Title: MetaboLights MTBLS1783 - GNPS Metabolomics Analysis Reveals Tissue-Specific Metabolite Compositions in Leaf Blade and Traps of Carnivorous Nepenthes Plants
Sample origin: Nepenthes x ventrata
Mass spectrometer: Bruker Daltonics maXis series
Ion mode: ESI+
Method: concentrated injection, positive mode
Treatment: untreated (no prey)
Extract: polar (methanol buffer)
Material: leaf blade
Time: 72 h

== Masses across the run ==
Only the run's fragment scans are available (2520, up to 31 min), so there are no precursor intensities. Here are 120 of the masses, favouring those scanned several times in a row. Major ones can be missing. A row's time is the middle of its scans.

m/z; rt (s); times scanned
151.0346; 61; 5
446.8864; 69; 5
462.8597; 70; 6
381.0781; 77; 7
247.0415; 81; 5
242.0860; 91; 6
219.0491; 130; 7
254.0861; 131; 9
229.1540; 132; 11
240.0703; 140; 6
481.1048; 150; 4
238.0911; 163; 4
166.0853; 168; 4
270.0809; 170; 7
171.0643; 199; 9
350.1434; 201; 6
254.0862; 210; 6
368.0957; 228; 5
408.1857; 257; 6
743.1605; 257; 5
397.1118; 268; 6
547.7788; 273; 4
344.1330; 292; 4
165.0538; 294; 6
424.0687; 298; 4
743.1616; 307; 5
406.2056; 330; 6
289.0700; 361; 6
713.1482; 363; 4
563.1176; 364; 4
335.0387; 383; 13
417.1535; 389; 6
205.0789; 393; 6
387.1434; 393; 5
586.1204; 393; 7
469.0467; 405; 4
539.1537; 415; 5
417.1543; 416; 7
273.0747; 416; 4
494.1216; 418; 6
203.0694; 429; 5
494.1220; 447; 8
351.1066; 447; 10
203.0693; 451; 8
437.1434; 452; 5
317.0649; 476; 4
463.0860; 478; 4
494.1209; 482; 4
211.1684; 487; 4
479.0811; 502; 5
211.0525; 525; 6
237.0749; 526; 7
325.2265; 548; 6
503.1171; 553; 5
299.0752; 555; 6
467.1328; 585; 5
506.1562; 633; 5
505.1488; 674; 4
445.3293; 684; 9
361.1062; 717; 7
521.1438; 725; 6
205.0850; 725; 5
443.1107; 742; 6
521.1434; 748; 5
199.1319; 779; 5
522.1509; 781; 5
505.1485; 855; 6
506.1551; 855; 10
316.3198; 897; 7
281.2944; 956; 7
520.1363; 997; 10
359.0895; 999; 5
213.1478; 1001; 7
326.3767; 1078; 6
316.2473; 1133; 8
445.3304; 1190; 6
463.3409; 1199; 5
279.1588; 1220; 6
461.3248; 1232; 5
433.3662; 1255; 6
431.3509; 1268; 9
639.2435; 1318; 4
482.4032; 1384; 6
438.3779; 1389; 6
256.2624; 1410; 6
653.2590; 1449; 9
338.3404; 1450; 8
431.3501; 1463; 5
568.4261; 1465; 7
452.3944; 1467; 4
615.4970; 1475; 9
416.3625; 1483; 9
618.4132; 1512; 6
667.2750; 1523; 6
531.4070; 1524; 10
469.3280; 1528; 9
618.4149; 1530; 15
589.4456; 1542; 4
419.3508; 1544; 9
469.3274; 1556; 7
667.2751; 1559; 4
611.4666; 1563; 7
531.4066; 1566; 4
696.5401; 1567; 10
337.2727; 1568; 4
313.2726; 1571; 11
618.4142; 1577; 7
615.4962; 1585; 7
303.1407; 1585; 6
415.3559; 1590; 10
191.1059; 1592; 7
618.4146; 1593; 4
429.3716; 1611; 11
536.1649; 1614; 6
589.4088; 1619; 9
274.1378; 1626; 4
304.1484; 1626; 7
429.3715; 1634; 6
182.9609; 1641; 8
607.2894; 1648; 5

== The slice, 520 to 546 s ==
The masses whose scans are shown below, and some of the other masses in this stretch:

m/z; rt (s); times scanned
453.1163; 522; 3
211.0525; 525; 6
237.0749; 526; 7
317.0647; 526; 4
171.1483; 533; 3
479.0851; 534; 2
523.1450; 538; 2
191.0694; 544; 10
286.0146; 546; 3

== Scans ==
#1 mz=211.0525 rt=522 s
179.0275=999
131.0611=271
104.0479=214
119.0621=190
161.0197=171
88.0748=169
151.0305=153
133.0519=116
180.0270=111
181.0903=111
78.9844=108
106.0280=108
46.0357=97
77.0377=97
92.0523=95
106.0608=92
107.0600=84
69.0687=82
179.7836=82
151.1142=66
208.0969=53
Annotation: Likely formula C9H10N2O2S ([M+H]+, ion C9H11N2O2S+).
Annotated peaks: 69.0687 C5H9+; 77.0377 C6H5+; 78.9844 CH3O2S+; 104.0479 C7H6N+; 106.0280 C6H4NO+; 107.0600 C6H7N2+; 131.0611 C8H7N2+ (CH4O2S lost); 133.0519 C8H7NO+•; 179.0275 C8H7N2OS+ (CH4O lost)

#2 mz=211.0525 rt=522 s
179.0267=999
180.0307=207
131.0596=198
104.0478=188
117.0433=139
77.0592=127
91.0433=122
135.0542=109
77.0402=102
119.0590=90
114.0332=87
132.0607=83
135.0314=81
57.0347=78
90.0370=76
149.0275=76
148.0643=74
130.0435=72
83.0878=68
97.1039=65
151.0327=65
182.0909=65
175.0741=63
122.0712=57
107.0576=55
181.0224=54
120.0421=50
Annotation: Likely formula C9H10N2O2S ([M+H]+, ion C9H11N2O2S+).
Annotated peaks: 90.0370 C3H8NS+; 117.0433 C7H5N2+ (C2H6O2S lost); 119.0590 C7H7N2+ (C2H4O2S lost); 131.0596 C8H7N2+ (CH4O2S lost); 135.0542 C7H7N2O+ (C2H4OS lost); 151.0327 C7H7N2S+ (C2H4O2 lost); 179.0267 C8H7N2OS+ (CH4O lost)

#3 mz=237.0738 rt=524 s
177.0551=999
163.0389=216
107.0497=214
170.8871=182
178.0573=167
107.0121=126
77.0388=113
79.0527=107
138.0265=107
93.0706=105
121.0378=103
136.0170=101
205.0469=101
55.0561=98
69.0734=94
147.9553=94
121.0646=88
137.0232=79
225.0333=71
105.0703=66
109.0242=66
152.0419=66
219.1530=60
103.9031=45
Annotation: Best ion formula, uncertain: C12H13O5+. This scan alone may not settle the call.
Annotated peaks: 77.0388 C6H5+; 93.0706 C7H9+; 105.0703 C8H9+; 107.0497 C7H7O+; 121.0646 C8H9O+; 137.0232 C7H5O3+; 163.0389 C9H7O3+ (C3H6O2 lost); 177.0551 C10H9O3+ (C2H4O2 lost)

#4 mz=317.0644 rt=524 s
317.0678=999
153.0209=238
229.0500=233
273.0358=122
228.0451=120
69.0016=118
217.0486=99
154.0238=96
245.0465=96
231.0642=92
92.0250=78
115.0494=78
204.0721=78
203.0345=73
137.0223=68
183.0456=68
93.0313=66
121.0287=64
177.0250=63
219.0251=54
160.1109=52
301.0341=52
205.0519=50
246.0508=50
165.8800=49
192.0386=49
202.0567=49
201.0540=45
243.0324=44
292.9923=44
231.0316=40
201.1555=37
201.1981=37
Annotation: Neutral losses: C3H2O3 to 231.0642. By mass alone: 115.0494 C4H7N2O2+.

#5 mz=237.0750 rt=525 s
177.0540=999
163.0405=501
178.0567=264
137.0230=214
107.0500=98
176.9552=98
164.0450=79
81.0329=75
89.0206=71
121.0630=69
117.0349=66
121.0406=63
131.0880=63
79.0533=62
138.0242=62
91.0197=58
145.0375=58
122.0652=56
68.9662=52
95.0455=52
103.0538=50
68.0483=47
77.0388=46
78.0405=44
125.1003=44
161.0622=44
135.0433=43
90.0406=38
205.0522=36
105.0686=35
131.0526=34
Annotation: Best ion formula, uncertain: C12H13O5+. This scan alone may not settle the call.
Annotated peaks: 77.0388 C6H5+; 79.0533 C6H7+; 81.0329 C5H5O+; 103.0538 C8H7+; 107.0500 C7H7O+; 135.0433 C8H7O2+; 137.0230 C7H5O3+; 177.0540 C10H9O3+ (C2H4O2 lost)

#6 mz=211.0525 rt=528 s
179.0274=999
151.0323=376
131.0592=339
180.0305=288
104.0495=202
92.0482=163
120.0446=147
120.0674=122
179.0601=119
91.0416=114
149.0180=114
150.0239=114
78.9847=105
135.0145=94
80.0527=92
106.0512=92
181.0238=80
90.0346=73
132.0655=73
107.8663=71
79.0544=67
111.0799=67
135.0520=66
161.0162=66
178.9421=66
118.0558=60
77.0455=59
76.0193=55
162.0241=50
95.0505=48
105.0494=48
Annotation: Likely formula C9H10N2O2S ([M+H]+, ion C9H11N2O2S+).
Annotated peaks: 78.9847 CH3O2S+; 79.0544 C6H7+; 90.0346 C6H4N+; 91.0416 C6H5N+•; 92.0482 C6H6N+; 104.0495 C7H6N+; 111.0799 C7H11O+ (C2N2OS lost); 120.0446 C7H6NO+ (C2H5NOS lost); 120.0674 C7H8N2+•; 131.0592 C8H7N2+ (CH4O2S lost); 150.0239 C7H6N2S+•; 151.0323 C7H7N2S+ (C2H4O2 lost); 161.0162 C8H5N2S+; 179.0274 C8H7N2OS+ (CH4O lost)

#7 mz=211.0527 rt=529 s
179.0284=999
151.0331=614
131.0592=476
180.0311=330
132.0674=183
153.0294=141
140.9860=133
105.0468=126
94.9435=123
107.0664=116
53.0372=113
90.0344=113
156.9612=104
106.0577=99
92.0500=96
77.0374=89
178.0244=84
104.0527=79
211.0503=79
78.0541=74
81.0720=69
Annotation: Best ion formula, uncertain: C9H11N2O2S+. This scan alone may not settle the call.

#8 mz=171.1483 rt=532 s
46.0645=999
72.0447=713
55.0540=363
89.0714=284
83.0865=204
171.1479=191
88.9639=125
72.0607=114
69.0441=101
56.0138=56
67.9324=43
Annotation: [M+H]+ of C9H18N2O, probably 3-Cyclohexyl-1,1-dimethylurea, CN(C)C(=O)NC1CCCCC1. Likely class: Organic carbonic acids and derivatives.
Structure candidates for C9H18N2O [M+H]+, most likely first: 3-Cyclohexyl-1,1-dimethylurea, CN(C)C(=O)NC1CCCCC1 0.81; not listed 0.19
Annotated peaks: 46.0645 C2H8N+; 55.0540 C4H7+; 56.0138 C2H2NO+; 69.0441 C3H5N2+; 72.0447 C3H6NO+ (C6H13N lost); 83.0865 C6H11+ (C3H8N2O lost); 89.0714 C3H9N2O+ (C6H10 lost); 171.1479 C9H19N2O+ precursor

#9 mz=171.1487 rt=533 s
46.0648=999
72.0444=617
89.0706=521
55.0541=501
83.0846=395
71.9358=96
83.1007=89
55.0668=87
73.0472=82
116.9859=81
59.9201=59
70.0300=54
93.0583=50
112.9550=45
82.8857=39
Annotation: [M+H]+ of C9H18N2O, probably 3-Cyclohexyl-1,1-dimethylurea, CN(C)C(=O)NC1CCCCC1. Likely class: Organic carbonic acids and derivatives.
Structure candidates for C9H18N2O [M+H]+, most likely first: 3-Cyclohexyl-1,1-dimethylurea, CN(C)C(=O)NC1CCCCC1 0.80; not listed 0.20
Annotated peaks: 46.0648 C2H8N+; 55.0541 C4H7+; 72.0444 C3H6NO+ (C6H13N lost); 83.0846 C6H11+ (C3H8N2O lost); 89.0706 C3H9N2O+ (C6H10 lost)

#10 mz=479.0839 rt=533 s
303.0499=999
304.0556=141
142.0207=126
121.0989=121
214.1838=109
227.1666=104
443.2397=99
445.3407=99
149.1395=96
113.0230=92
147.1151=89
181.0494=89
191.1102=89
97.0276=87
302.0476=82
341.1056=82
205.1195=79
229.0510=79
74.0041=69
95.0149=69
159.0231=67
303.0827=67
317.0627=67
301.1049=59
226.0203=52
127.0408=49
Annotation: [M+H]+ of C21H18O13; a weak lead is Quercetin-3-O-glucuronide, O=C(O)C1OC(Oc2c(-c3ccc(O)c(O)c3)oc3cc(O)cc(O)c3c2=O)C(O)C(O)C1O or something close to it. Likely class: Flavonoids. This scan alone may not settle the call.
Structure candidates for C21H18O13 [M+H]+, most likely first: Quercetin-3-O-glucuronide, O=C(O)C1OC(Oc2c(-c3ccc(O)c(O)c3)oc3cc(O)cc(O)c3c2=O)C(O)C(O)C1O 0.11; not listed 0.89
Annotated peaks: 97.0276 C5H5O2+; 113.0230 C5H5O3+; 181.0494 C9H9O4+; 301.1049 C17H17O5+; 303.0499 C15H11O7+; 317.0627 C16H13O7+

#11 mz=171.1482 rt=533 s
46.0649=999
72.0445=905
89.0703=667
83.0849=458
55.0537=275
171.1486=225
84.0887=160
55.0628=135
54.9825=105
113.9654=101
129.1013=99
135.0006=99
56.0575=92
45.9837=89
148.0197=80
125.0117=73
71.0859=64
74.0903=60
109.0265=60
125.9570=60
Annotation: [M+H]+ of C9H18N2O, probably 3-Cyclohexyl-1,1-dimethylurea, CN(C)C(=O)NC1CCCCC1. Likely class: Organic carbonic acids and derivatives.
Structure candidates for C9H18N2O [M+H]+, most likely first: 3-Cyclohexyl-1,1-dimethylurea, CN(C)C(=O)NC1CCCCC1 0.79; not listed 0.21
Annotated peaks: 46.0649 C2H8N+; 55.0537 C4H7+; 71.0859 C5H11+; 72.0445 C3H6NO+ (C6H13N lost); 83.0849 C6H11+ (C3H8N2O lost); 89.0703 C3H9N2O+ (C6H10 lost); 129.1013 C6H13N2O+ (C3H6 lost); 171.1486 C9H19N2O+ precursor

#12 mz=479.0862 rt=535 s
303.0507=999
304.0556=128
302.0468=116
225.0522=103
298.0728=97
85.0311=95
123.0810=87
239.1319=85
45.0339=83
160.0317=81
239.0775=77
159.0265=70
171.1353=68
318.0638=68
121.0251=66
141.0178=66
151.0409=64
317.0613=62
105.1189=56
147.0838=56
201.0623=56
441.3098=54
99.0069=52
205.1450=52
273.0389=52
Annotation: By mass alone: 123.0810 C8H11O+, 99.0069 C4H3O3+, 45.0339 C2H5O+.

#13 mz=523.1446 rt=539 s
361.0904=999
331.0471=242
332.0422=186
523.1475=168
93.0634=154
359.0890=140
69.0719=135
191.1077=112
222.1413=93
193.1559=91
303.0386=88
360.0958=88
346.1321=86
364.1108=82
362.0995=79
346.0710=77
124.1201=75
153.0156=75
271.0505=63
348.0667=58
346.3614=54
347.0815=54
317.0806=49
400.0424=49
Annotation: Composition C24H27O13+; not identified further. Likely class: Flavonoids.
Annotated peaks: 347.0815 C10H19O13+; 359.0890 C22H15O5+; 361.0904 C18H17O8+; 523.1475 C24H27O13+ precursor

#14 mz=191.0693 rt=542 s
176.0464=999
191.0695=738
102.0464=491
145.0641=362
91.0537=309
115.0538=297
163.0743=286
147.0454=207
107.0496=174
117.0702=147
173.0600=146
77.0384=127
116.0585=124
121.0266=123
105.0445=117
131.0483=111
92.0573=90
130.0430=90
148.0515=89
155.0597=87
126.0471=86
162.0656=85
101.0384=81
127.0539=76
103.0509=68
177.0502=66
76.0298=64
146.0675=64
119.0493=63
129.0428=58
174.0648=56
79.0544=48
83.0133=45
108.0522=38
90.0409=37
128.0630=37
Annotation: Composition C11H11O3+; not identified further.
Annotated peaks: 77.0384 C6H5+; 79.0544 C6H7+; 83.0133 C4H3O2+; 91.0537 C7H7+; 101.0384 C8H5+ (C3H6O3 lost); 102.0464 C8H6+•; 107.0496 C7H7O+ (C4H4O2 lost); 115.0538 C9H7+ (C2H4O3 lost); 117.0702 C9H9+ (C2H2O3 lost); 119.0493 C8H7O+ (C3H4O2 lost); 127.0539 C10H7+ (CH2O2 + H2O lost); 131.0483 C9H7O+ (C2H4O2 lost); 145.0641 C10H9O+ (CH2O2 lost); 163.0743 C10H11O2+ (CO lost); 173.0600 C11H9O2+ (H2O lost); 176.0464 C10H8O3+•; 191.0695 C11H11O3+ precursor

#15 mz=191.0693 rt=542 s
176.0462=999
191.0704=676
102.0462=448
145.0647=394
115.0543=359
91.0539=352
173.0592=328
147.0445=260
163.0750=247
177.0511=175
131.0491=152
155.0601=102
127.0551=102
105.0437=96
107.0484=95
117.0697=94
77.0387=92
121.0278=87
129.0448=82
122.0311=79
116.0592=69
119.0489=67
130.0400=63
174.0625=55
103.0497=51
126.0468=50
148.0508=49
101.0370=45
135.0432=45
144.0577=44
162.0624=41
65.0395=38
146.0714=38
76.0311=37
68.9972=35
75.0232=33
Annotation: Composition C11H11O3+; not identified further.
Annotated peaks: 77.0387 C6H5+; 91.0539 C7H7+; 102.0462 C8H6+•; 107.0484 C7H7O+ (C4H4O2 lost); 115.0543 C9H7+ (C2H4O3 lost); 117.0697 C9H9+ (C2H2O3 lost); 119.0489 C8H7O+ (C3H4O2 lost); 121.0278 C7H5O2+ (C4H6O lost); 127.0551 C10H7+ (CH2O2 + H2O lost); 131.0491 C9H7O+ (C2H4O2 lost); 135.0432 C8H7O2+ (C3H4O lost); 145.0647 C10H9O+ (CH2O2 lost); 147.0445 C9H7O2+ (C2H4O lost); 163.0750 C10H11O2+ (CO lost); 173.0592 C11H9O2+ (H2O lost); 176.0462 C10H8O3+•; 191.0704 C11H11O3+ precursor

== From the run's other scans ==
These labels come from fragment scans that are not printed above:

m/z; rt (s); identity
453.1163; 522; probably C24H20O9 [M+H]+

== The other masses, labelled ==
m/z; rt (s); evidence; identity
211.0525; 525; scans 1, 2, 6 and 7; probably C9H10N2O2S [M+H]+
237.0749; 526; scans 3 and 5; tentatively C12H13O5+
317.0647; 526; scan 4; unassigned
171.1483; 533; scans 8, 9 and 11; likely 3-Cyclohexyl-1,1-dimethylurea, C9H18N2O [M+H]+
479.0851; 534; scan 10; tentatively Quercetin-3-O-glucuronide or an isomer, C21H18O13 [M+H]+
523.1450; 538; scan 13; C24H27O13+
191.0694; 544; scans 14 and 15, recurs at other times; C11H11O3+ (perhaps background, or a peak's tail)
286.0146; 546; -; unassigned